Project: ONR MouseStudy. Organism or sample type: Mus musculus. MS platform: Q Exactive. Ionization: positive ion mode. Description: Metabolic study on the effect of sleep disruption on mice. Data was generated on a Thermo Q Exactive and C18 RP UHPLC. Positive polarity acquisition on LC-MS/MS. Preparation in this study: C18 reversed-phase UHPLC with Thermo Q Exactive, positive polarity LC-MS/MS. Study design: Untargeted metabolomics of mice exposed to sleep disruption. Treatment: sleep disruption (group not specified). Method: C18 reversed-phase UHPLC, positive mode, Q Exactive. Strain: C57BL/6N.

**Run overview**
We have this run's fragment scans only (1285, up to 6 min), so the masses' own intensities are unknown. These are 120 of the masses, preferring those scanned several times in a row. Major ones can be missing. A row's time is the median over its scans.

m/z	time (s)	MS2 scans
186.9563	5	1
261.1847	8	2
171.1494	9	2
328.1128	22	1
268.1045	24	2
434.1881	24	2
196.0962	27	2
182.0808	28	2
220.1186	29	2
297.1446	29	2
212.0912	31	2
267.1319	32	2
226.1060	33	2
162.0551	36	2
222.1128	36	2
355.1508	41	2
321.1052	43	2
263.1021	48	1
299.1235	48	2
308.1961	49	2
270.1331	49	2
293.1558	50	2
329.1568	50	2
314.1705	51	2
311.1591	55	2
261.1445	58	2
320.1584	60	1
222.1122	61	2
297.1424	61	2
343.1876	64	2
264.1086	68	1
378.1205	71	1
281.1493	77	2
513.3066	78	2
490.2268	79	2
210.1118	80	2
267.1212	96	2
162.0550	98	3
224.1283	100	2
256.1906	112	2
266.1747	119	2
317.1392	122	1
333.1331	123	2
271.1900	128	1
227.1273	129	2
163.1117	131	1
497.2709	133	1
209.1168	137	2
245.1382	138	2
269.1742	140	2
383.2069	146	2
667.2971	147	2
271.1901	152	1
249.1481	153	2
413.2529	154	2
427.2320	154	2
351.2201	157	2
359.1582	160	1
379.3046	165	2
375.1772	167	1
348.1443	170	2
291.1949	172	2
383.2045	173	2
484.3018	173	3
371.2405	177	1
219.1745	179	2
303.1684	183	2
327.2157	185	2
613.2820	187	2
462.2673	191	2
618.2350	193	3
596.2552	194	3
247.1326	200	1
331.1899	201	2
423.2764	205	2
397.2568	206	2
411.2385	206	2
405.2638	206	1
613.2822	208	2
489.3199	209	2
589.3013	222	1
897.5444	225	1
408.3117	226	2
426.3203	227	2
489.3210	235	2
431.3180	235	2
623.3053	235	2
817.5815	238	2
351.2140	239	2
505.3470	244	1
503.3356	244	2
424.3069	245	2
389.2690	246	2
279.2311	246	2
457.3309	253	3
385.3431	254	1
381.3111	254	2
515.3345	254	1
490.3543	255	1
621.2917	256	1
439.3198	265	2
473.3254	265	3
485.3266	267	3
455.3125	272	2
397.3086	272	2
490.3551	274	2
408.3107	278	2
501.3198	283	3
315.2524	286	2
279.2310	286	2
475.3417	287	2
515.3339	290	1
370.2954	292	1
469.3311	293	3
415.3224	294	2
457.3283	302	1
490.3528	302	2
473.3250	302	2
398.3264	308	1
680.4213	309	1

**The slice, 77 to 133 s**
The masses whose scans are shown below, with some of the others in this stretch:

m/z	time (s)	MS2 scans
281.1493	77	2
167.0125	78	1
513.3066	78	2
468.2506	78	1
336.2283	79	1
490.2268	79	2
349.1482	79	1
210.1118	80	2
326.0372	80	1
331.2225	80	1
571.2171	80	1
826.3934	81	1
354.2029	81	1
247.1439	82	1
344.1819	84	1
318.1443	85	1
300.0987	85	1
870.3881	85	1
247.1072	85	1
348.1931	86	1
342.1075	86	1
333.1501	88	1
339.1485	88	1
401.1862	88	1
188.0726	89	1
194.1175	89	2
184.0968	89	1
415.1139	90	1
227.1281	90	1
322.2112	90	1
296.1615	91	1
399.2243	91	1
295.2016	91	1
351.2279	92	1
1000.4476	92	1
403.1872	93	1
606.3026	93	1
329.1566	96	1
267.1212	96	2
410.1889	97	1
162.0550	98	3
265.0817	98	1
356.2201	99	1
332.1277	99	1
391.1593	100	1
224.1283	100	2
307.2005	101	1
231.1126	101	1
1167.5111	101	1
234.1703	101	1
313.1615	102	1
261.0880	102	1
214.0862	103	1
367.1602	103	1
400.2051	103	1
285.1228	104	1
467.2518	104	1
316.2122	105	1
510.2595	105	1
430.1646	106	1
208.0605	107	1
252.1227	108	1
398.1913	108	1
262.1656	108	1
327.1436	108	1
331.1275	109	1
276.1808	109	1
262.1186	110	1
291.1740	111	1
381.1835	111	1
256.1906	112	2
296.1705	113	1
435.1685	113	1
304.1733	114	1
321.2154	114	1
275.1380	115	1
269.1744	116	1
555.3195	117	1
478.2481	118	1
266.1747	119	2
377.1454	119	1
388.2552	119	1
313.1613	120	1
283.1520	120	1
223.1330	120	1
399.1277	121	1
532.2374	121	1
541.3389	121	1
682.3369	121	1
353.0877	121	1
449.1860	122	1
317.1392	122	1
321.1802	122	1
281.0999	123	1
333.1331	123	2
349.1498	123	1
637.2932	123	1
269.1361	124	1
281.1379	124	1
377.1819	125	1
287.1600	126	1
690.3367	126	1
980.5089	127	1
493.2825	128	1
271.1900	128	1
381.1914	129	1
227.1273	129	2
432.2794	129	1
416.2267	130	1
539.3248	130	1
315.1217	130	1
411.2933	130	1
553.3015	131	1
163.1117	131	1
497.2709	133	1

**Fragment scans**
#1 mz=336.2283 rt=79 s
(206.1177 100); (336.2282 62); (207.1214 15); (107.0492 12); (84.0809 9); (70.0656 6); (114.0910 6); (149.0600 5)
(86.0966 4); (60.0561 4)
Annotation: C18H30N3O3+; most likely C18H29N3O3 as [M+H]+. No structure assigned. Confidence 0.84.
Annotated peaks: 70.0656 C4H8N+; 84.0809 C5H10N+; 86.0966 C5H12N+; 107.0492 C7H7O+; 114.0910 C6H12NO+; 149.0600 C9H9O2+; 206.1177 C12H16NO2+; 336.2282 C18H30N3O3+ precursor

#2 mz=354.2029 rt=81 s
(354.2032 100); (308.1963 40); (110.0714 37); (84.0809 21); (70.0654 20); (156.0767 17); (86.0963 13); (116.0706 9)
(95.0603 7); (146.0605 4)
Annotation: C17H28N3O5+; most likely C17H27N3O5 as [M+H]+. No structure assigned. Confidence 0.71.
Annotated peaks: 70.0654 C4H8N+; 84.0809 C5H10N+; 86.0963 C5H12N+; 95.0603 C5H7N2+; 110.0714 C5H8N3+; 116.0706 C5H10NO2+; 146.0605 C9H8NO+; 156.0767 C6H10N3O2+; 308.1963 C16H26N3O3+ (CH2O2 lost); 354.2032 C17H28N3O5+ precursor

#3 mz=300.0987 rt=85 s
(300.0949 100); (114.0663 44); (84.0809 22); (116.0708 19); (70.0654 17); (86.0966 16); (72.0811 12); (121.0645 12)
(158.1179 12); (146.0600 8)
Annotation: Low-mass fragments fit 158.1179 C8H16NO2+, 116.0708 C5H10NO2+, 86.0966 C5H12N+, 84.0809 C5H10N+, 72.0811 C4H10N+, 70.0654 C4H8N+. Formula: undetermined. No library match.

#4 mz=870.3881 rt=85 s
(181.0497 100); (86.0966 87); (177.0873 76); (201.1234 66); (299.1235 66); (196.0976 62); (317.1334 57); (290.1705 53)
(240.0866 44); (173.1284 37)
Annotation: Low-mass fragments fit 86.0966 C5H12N+. Formula: undetermined. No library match.

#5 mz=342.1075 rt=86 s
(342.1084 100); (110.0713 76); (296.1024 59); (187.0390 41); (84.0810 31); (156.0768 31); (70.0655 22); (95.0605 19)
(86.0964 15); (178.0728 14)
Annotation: C17H16N3O5+; most likely C17H15N3O5 as [M+H]+. No structure assigned. Confidence 0.73.
Annotated peaks: 70.0655 C4H8N+; 84.0810 C5H10N+; 95.0605 C5H7N2+; 110.0713 C5H8N3+; 156.0768 C6H10N3O2+; 178.0728 C9H10N2O2+•; 187.0390 C11H7O3+; 296.1024 C16H14N3O3+ (CH2O2 lost); 342.1084 C17H16N3O5+ precursor

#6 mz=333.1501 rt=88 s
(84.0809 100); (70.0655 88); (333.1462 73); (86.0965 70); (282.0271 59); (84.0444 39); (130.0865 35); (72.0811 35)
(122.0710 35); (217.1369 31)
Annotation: Low-mass fragments fit 122.0710 C6H8N3+, 86.0965 C5H12N+, 84.0809 C5H10N+, 84.0444 C4H6NO+, 72.0811 C4H10N+, 70.0655 C4H8N+. Formula: undetermined. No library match.

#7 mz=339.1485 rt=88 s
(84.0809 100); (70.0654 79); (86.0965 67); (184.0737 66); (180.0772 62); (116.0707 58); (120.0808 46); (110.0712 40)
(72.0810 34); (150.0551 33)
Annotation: Low-mass fragments fit 120.0808 C8H10N+, 116.0707 C5H10NO2+, 86.0965 C5H12N+, 84.0809 C5H10N+, 72.0810 C4H10N+, 70.0654 C4H8N+. Ranked ion formulas (unconfirmed): C15H23N4O3S+, score 0.10. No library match.

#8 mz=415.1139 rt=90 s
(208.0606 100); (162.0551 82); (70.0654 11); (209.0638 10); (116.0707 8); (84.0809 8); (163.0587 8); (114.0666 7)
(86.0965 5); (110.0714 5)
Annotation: Ion formula probably C20H19N2O8+. Confidence 0.71.
Annotated peaks: 70.0654 C4H8N+; 84.0809 C5H10N+; 116.0707 C5H10NO2+; 162.0551 C9H8NO2+; 208.0606 C10H10NO4+

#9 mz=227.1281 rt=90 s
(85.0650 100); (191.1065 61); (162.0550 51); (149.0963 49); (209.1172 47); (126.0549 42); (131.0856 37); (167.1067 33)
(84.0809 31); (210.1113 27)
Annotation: Precursor loses H2O to 209.1172, 2 H2O to 191.1065, C2H4O2 to 167.1067. Low-mass fragments fit 84.0809 C5H10N+. Formula: undetermined. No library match.

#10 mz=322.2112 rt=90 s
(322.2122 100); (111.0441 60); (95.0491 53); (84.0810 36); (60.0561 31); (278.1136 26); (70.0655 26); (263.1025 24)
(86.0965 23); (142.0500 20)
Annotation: Low-mass fragments fit 142.0500 C6H8NO3+, 86.0965 C5H12N+, 84.0810 C5H10N+, 70.0655 C4H8N+. Formula: undetermined. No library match.

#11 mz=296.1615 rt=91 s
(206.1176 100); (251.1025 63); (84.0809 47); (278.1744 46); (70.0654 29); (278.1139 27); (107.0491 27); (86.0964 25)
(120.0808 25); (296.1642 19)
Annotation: C14H22N3O4+; most likely C14H18N2O4 as [M+NH4]+. No structure assigned. A better scan would help confirm this. Confidence 0.76.
Annotated peaks: 70.0654 C4H8N+; 84.0809 C5H10N+; 86.0964 C5H12N+; 107.0491 C7H7O+; 120.0808 C8H10N+; 206.1176 C12H16NO2+ (C2H6N2O2 lost); 251.1025 C12H15N2O4+ (C2H7N lost)

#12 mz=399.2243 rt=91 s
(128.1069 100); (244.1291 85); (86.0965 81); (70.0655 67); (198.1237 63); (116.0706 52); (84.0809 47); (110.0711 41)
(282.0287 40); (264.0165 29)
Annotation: Low-mass fragments fit 116.0706 C5H10NO2+, 86.0965 C5H12N+, 84.0809 C5H10N+, 70.0655 C4H8N+. Ranked ion formulas (unconfirmed): C18H31N4O6+, score 0.20. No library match.

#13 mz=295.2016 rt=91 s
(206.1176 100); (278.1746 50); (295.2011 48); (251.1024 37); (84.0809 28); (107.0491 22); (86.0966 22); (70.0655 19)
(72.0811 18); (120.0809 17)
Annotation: Ion formula probably C16H27N2O3+. Confidence 0.50.
Annotated peaks: 70.0655 C4H8N+; 72.0811 C4H10N+; 84.0809 C5H10N+; 86.0966 C5H12N+; 107.0491 C7H7O+; 120.0809 C8H10N+; 206.1176 C12H16NO2+ (C4H11NO lost); 278.1746 C16H24NO3+ (NH3 lost); 295.2011 C16H27N2O3+ precursor

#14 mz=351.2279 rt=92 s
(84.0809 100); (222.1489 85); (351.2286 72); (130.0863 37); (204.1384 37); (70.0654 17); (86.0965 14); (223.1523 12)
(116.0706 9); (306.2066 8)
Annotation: Ion formula probably C19H31N2O4+. A better scan would help confirm this. Confidence 0.80.
Annotated peaks: 70.0654 C4H8N+; 84.0809 C5H10N+; 86.0965 C5H12N+; 116.0706 C5H10NO2+; 130.0863 C6H12NO2+; 204.1384 C13H18NO+; 222.1489 C13H20NO2+; 306.2066 C18H28NO3+ (CH3NO lost); 351.2286 C19H31N2O4+ precursor

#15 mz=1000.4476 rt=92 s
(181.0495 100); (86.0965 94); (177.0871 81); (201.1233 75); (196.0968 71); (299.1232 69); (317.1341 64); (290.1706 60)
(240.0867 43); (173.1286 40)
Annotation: Ion formula probably C38H70N11O16S2+. This ion alone may not settle the call. Confidence 0.53.
Annotated peaks: 86.0965 C5H12N+; 173.1286 C8H17N2O2+; 177.0871 C6H13N2O4+; 201.1233 C9H17N2O3+

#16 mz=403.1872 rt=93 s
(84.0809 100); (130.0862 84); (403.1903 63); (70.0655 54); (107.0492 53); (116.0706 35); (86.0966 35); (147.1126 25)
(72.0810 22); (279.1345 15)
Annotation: Low-mass fragments fit 147.1126 C6H15N2O2+, 116.0706 C5H10NO2+, 86.0966 C5H12N+, 84.0809 C5H10N+, 72.0810 C4H10N+, 70.0655 C4H8N+. Ranked ion formulas (unconfirmed): C21H27N2O6+, score 0.36; C22H23N6O2+, score 0.10. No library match.

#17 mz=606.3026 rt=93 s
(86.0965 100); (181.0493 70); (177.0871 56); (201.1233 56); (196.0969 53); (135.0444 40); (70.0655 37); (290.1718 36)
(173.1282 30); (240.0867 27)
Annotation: Low-mass fragments fit 86.0965 C5H12N+, 70.0655 C4H8N+. Formula: undetermined. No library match.

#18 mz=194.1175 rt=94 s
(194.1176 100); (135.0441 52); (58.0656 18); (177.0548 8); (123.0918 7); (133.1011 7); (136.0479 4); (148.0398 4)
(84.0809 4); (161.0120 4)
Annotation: C11H16NO2+; most likely C11H15NO2 as [M+H]+. No structure assigned. Confidence 0.84.
Annotated peaks: 58.0656 C3H8N+; 84.0809 C5H10N+; 135.0441 C8H7O2+ (C3H9N lost); 194.1176 C11H16NO2+ precursor

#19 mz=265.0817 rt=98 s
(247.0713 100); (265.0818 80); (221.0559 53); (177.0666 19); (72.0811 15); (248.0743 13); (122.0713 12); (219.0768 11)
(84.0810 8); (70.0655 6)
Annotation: Ion formula probably C12H13N2O5+. Confidence 0.64.
Annotated peaks: 70.0655 C4H8N+; 177.0666 C9H9N2O2+ (C3H4O3 lost); 219.0768 C11H11N2O3+ (CH2O2 lost); 221.0559 C10H9N2O4+ (C2H4O lost); 247.0713 C12H11N2O4+ (H2O lost); 265.0818 C12H13N2O5+ precursor

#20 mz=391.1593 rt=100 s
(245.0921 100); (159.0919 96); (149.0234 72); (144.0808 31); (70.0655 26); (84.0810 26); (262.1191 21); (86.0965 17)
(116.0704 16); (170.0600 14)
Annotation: C18H23N4O6+; most likely C18H22N4O6 as [M+H]+. No structure assigned. Confidence 1.00. Likely class: Carboxylic acids and derivatives.
Ranked candidates for C18H22N4O6 [M+H]+: NC(CCC(=O)NC(Cc1c[nH]c2ccccc12)C(=O)NCC(=O)O)C(=O)O (in silico): 0.18; NC(CCC(=O)O)C(=O)NC(Cc1c[nH]c2ccccc12)C(=O)NCC(=O)O: 0.03; something else: 0.79
Annotated peaks: 70.0655 C4H8N+; 84.0810 C5H10N+; 86.0965 C5H12N+; 116.0704 C5H10NO2+; 144.0808 C10H10N+; 149.0234 C8H5O3+; 159.0919 C10H11N2+; 170.0600 C11H8NO+; 245.0921 C13H13N2O3+; 262.1191 C13H16N3O3+

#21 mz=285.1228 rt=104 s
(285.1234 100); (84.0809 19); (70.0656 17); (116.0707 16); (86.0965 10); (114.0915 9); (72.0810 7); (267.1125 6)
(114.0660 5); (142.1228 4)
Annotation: Level 4: C16H17N2O3+.
Annotated peaks: 70.0656 C4H8N+; 72.0810 C4H10N+; 84.0809 C5H10N+; 114.0915 C6H12NO+; 116.0707 C5H10NO2+; 267.1125 C16H15N2O2+ (H2O lost); 285.1234 C16H17N2O3+ precursor

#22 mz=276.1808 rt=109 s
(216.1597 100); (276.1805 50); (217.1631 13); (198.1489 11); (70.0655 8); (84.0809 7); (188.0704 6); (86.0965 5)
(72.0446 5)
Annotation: C13H26NO5+; most likely C13H25NO5 as [M+H]+. No structure assigned. Confidence 0.93.
Annotated peaks: 70.0655 C4H8N+; 72.0446 C3H6NO+; 84.0809 C5H10N+; 86.0965 C5H12N+; 198.1489 C11H20NO2+ (C2H6O3 lost); 216.1597 C11H22NO3+ (C2H4O2 lost); 276.1805 C13H26NO5+ precursor

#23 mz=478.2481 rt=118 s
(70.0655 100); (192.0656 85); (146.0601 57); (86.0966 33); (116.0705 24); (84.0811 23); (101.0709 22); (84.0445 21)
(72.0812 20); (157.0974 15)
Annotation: Low-mass fragments fit 116.0705 C5H10NO2+, 101.0709 C4H9N2O+, 86.0966 C5H12N+, 84.0811 C5H10N+, 84.0445 C4H6NO+, 72.0812 C4H10N+, 70.0655 C4H8N+. Formula: undetermined. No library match.

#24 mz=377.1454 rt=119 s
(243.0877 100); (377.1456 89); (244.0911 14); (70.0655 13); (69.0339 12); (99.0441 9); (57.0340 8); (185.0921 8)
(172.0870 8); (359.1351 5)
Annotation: C17H20N4O6, seen as [M+H]+. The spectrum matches Riboflavin, Cc1cc2nc3c(O)nc(=O)nc-3n(CC(O)C(O)C(O)CO)c2cc1C (MSI level 2). (Pteridines and derivatives).
Annotated peaks: 57.0340 C3H5O+; 69.0339 C4H5O+; 99.0441 C5H7O2+; 172.0870 C10H10N3+; 359.1351 C17H19N4O5+ (H2O lost); 377.1456 C17H21N4O6+ precursor

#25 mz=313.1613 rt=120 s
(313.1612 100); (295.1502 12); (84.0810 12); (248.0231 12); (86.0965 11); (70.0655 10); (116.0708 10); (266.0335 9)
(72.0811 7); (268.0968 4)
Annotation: Precursor loses H2O to 295.1502. Low-mass fragments fit 116.0708 C5H10NO2+, 86.0965 C5H12N+, 84.0810 C5H10N+, 72.0811 C4H10N+, 70.0655 C4H8N+. Formula: undetermined. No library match.

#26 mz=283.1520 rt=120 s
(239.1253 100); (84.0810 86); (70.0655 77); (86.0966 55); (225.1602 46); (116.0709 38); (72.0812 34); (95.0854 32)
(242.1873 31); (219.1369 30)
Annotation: Precursor loses CH2O2 + H2O to 219.1369. Low-mass fragments fit 116.0709 C5H10NO2+, 95.0854 C7H11+, 86.0966 C5H12N+, 84.0810 C5H10N+, 72.0812 C4H10N+, 70.0655 C4H8N+. Formula: undetermined. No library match.

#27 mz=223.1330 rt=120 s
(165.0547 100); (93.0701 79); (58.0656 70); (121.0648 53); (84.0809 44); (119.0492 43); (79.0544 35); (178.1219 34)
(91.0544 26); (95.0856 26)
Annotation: Low-mass fragments fit 95.0856 C7H11+, 93.0701 C7H9+, 91.0544 C7H7+, 84.0809 C5H10N+, 79.0544 C6H7+, 58.0656 C3H8N+. Formula: undetermined. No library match.

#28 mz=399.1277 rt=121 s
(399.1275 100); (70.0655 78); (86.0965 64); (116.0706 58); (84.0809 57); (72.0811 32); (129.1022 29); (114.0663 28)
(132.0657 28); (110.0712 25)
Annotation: Comes out with scan 24, and the two masses fit one molecule, C17H20N4O6, as [M+H]+ there and [M+Na]+ here. [M+Na]+ of C17H20N4O6, probably Riboflavin, Cc1cc2nc3c(=O)[nH]c(=O)nc-3n(CC(O)C(O)C(O)CO)c2cc1C. A better scan would help confirm this. Confidence 0.76.
Ranked candidates for C17H20N4O6 [M+Na]+: Riboflavin, Cc1cc2nc3c(=O)[nH]c(=O)nc-3n(CC(O)C(O)C(O)CO)c2cc1C: 0.76; something else: 0.24
Annotated peaks: 70.0655 C4H8N+; 72.0811 C4H10N+; 84.0809 C5H10N+; 86.0965 C5H12N+; 110.0712 C5H8N3+; 114.0663 C4H8N3O+; 116.0706 C5H10NO2+; 129.1022 C6H13N2O+; 132.0657 C5H10NO3+; 399.1275 C17H20N4NaO6+ precursor

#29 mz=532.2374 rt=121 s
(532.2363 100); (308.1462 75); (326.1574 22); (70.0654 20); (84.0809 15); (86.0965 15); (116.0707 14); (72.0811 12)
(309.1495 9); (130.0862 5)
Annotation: Low-mass fragments fit 116.0707 C5H10NO2+, 86.0965 C5H12N+, 84.0809 C5H10N+, 72.0811 C4H10N+, 70.0654 C4H8N+. Formula: undetermined. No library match.

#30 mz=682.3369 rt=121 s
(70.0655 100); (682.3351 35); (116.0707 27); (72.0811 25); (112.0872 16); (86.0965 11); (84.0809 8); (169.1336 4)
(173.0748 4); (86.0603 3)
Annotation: Low-mass fragments fit 116.0707 C5H10NO2+, 86.0965 C5H12N+, 84.0809 C5H10N+, 72.0811 C4H10N+, 70.0655 C4H8N+. Formula: undetermined. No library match.

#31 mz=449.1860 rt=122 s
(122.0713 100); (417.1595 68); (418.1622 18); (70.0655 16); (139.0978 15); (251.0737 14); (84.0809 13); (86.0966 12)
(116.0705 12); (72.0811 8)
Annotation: Ion formula probably C21H29N4O5S+. Confidence 0.57.
Annotated peaks: 70.0655 C4H8N+; 72.0811 C4H10N+; 84.0809 C5H10N+; 86.0966 C5H12N+; 116.0705 C5H10NO2+; 122.0713 C6H8N3+; 139.0978 C6H11N4+; 251.0737 C13H15O3S+; 417.1595 C20H25N4O4S+ (CH4O lost)

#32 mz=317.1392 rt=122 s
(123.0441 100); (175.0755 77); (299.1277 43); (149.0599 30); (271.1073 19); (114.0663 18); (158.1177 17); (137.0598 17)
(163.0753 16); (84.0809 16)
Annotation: Precursor loses H2O to 299.1277. Low-mass fragments fit 84.0809 C5H10N+. Formula: undetermined. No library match.

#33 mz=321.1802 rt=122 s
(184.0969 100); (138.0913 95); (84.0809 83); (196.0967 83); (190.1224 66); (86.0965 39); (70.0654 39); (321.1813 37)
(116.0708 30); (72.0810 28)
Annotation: Ion formula probably C17H25N2O4+. Confidence 0.66.
Annotated peaks: 70.0654 C4H8N+; 72.0810 C4H10N+; 84.0809 C5H10N+; 86.0965 C5H12N+; 116.0708 C5H10NO2+; 138.0913 C8H12NO+; 184.0969 C9H14NO3+; 190.1224 C12H16NO+; 196.0967 C10H14NO3+; 321.1813 C17H25N2O4+ precursor

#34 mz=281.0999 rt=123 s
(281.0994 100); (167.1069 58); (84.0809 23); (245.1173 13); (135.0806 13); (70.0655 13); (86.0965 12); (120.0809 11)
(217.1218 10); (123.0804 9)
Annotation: Ion formula probably C10H21N2O3S2+. This spectrum alone may not be enough to confirm it. Confidence 0.73.
Ranked candidates for C10H20N2O3S2 [M+H]+: CCC(C)C(NC(=O)C(N)CSSC)C(=O)O (in silico): 0.10; CSSCC(N)C(=O)NC(CC(C)C)C(=O)O (in silico): 0.03; something else: 0.87
Annotated peaks: 70.0655 C4H8N+; 84.0809 C5H10N+; 86.0965 C5H12N+; 120.0809 C8H10N+; 123.0804 C8H11O+; 135.0806 C9H11O+; 167.1069 C10H15O2+; 281.0994 C10H21N2O3S2+ precursor

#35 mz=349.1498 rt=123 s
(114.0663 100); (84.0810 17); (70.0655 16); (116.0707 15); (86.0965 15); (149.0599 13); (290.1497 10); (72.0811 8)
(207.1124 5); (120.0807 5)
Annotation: Low-mass fragments fit 116.0707 C5H10NO2+, 86.0965 C5H12N+, 84.0810 C5H10N+, 72.0811 C4H10N+, 70.0655 C4H8N+. Ranked ion formulas (unconfirmed): C16H21N4O5+, score 0.15. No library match.

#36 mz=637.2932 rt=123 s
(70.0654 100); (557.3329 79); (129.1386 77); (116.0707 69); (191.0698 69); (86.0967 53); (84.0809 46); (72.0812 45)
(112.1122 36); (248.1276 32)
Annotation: Low-mass fragments fit 129.1386 C7H17N2+, 116.0707 C5H10NO2+, 112.1122 C7H14N+, 86.0967 C5H12N+, 84.0809 C5H10N+, 72.0812 C4H10N+, 70.0654 C4H8N+. Formula: undetermined. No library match.

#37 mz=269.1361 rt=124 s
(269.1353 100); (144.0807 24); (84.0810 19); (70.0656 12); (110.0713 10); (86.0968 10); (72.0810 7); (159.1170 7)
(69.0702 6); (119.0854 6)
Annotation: Low-mass fragments fit 159.1170 C12H15+, 144.0807 C10H10N+, 119.0854 C9H11+, 86.0968 C5H12N+, 84.0810 C5H10N+, 72.0810 C4H10N+, 70.0656 C4H8N+, 69.0702 C5H9+. Formula: undetermined. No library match.

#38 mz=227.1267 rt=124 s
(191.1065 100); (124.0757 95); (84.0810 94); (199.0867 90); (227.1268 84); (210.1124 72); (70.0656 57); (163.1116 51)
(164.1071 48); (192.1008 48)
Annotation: Precursor loses 2 H2O to 191.1065, CH2O2 + H2O to 163.1116. Low-mass fragments fit 84.0810 C5H10N+, 70.0656 C4H8N+. Formula: undetermined. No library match.

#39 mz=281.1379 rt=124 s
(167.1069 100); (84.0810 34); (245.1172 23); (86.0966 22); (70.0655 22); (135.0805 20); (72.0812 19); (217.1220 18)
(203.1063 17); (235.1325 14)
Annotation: Precursor loses 2 H2O to 245.1172, CH2O2 to 235.1325, CH2O2 + H2O to 217.1220, C6H10O4 to 135.0805. Low-mass fragments fit 86.0966 C5H12N+, 84.0810 C5H10N+, 72.0812 C4H10N+, 70.0655 C4H8N+. Formula: undetermined. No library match.

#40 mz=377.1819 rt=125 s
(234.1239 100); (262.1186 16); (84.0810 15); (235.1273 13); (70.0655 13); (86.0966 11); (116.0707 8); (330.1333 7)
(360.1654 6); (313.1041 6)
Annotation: Tentatively Asn-Phe-Pro, NC(=O)CC(N)C(=O)NC(Cc1ccccc1)C(=O)N1CCCC1C(=O)O or a related isomer (C18H24N4O5, [M+H]+). Confidence 0.52.
Ranked candidates for C18H24N4O5 [M+H]+: Asn-Phe-Pro, NC(=O)CC(N)C(=O)NC(Cc1ccccc1)C(=O)N1CCCC1C(=O)O: 0.41; Phe-Asn-Pro, NC(=O)CC(NC(=O)C(N)Cc1ccccc1)C(=O)N1CCCC1C(=O)O: 0.11; NCC(=O)NCC(=O)NC(Cc1ccccc1)C(=O)N1CCCC1C(=O)O: 0.07; something else: 0.41
Annotated peaks: 70.0655 C4H8N+; 84.0810 C5H10N+; 86.0966 C5H12N+; 116.0707 C5H10NO2+; 234.1239 C12H16N3O2+; 262.1186 C13H16N3O3+

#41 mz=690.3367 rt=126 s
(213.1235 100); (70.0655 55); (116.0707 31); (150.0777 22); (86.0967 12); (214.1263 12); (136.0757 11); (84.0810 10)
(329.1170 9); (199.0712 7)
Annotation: The ion is C30H52N5O11S+. Confidence 0.91.
Annotated peaks: 70.0655 C4H8N+; 84.0810 C5H10N+; 86.0967 C5H12N+; 116.0707 C5H10NO2+; 136.0757 C8H10NO+; 150.0777 C6H8N5+; 199.0712 C8H11N2O4+; 213.1235 C10H17N2O3+

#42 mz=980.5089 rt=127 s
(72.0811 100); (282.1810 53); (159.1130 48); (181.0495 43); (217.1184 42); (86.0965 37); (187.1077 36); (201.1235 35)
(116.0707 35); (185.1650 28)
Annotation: Low-mass fragments fit 116.0707 C5H10NO2+, 86.0965 C5H12N+, 72.0811 C4H10N+. Formula: undetermined. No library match.

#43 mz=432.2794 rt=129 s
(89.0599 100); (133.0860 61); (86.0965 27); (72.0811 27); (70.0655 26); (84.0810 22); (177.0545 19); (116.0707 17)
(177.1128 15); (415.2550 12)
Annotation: The ion is C18H42NO10+. Confidence 1.00. Likely class: Organooxygen compounds.
Annotated peaks: 89.0599 C4H9O2+; 177.0545 C10H9O3+; 177.1128 C8H17O4+; 415.2550 C18H39O10+ (NH3 lost)

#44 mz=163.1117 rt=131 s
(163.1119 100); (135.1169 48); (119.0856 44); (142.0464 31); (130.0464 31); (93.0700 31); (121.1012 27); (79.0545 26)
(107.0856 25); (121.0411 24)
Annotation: The ion is C11H15O+. Confidence 1.00.
Annotated peaks: 79.0545 C6H7+ (C5H8O lost); 93.0700 C7H9+ (C4H6O lost); 107.0856 C8H11+ (C3H4O lost); 119.0856 C9H11+ (C2H4O lost); 135.1169 C10H15+ (CO lost); 163.1119 C11H15O+ precursor

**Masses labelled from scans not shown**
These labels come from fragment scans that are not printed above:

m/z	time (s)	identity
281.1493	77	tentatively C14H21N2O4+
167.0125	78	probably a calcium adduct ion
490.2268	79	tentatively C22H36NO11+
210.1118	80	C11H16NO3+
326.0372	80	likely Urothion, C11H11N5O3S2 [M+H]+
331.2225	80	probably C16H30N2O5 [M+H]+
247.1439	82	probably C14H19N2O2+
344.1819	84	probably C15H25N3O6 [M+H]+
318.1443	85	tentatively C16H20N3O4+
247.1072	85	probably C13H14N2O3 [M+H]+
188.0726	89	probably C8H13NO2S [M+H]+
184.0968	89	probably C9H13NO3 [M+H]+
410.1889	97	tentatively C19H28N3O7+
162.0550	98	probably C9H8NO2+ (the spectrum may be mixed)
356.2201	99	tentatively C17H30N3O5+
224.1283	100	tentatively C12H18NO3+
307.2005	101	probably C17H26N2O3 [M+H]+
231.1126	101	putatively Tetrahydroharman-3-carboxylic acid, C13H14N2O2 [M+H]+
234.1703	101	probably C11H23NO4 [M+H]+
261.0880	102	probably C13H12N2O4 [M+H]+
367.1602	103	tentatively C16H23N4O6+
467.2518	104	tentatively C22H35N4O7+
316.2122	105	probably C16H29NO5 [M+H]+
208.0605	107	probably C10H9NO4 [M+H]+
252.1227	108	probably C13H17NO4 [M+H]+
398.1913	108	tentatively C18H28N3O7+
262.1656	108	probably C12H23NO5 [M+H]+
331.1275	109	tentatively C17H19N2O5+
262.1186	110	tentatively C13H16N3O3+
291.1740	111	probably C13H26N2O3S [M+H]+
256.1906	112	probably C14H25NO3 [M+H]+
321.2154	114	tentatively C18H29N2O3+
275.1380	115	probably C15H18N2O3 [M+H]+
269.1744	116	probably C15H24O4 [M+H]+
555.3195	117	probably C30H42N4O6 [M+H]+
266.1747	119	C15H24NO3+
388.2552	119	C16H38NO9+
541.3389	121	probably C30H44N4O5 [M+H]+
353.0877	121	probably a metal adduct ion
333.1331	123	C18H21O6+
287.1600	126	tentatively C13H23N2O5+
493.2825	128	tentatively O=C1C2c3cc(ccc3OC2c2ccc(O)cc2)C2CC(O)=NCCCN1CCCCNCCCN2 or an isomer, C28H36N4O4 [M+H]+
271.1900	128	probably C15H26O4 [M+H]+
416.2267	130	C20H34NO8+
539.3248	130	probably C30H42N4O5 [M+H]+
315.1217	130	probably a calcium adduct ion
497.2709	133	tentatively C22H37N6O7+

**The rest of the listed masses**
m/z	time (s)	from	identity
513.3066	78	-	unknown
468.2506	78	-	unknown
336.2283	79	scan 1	probably C18H29N3O3 [M+H]+
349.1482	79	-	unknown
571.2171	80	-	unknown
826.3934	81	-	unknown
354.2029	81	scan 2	probably C17H27N3O5 [M+H]+
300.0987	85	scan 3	unknown
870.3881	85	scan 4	unknown
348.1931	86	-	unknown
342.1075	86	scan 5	probably C17H15N3O5 [M+H]+
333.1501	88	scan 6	unknown
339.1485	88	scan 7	unknown
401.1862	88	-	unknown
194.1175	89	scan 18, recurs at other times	probably C11H15NO2 [M+H]+ (perhaps background, or a peak's tail)
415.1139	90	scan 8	tentatively C20H19N2O8+
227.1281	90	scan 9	unknown
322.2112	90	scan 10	unknown
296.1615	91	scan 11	probably C14H18N2O4 [M+NH4]+
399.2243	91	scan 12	unknown
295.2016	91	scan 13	tentatively C16H27N2O3+
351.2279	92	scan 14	tentatively C19H31N2O4+
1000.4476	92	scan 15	tentatively C38H70N11O16S2+
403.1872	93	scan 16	unknown
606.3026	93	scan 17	unknown
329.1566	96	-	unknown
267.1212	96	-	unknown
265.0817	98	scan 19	tentatively C12H13N2O5+
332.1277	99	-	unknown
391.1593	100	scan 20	probably C18H22N4O6 [M+H]+
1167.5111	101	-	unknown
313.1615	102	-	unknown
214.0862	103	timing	probably [M+H-NH3]+ of the molecule that gives 231.1126 (putatively Tetrahydroharman-3-carboxylic acid)
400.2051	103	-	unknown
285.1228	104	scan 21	C16H17N2O3+
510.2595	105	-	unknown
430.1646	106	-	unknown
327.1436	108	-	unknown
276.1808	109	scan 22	probably C13H25NO5 [M+H]+
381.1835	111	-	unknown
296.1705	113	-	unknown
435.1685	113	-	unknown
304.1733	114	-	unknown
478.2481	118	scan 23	unknown
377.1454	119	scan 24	putatively Riboflavin, C17H20N4O6 [M+H]+
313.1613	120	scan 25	unknown
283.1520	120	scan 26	unknown
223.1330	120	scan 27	unknown
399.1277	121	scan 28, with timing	probably [M+Na]+ of the molecule that gives 377.1454 (putatively Riboflavin)
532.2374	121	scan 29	unknown
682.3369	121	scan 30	unknown
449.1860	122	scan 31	tentatively C21H29N4O5S+
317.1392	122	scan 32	unknown
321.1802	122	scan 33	tentatively C17H25N2O4+
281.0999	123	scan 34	tentatively C10H21N2O3S2+
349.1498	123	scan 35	unknown
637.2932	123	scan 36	unknown
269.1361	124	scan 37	unknown
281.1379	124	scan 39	unknown
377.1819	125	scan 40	tentatively Asn-Phe-Pro or an isomer, C18H24N4O5 [M+H]+
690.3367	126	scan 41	C30H52N5O11S+
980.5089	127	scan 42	unknown
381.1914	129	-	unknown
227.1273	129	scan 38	unknown
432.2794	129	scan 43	C18H42NO10+
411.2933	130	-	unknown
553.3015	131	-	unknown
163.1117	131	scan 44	C11H15O+

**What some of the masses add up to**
- At 101 s, 2 masses probably come from one molecule, putatively Tetrahydroharman-3-carboxylic acid (C13H14N2O2): 231.1126 [M+H]+ and 214.0862 [M+H-NH3]+.
- At 119 s, 2 masses probably come from one molecule, putatively Riboflavin (C17H20N4O6): 377.1454 [M+H]+ and 399.1277 [M+Na]+.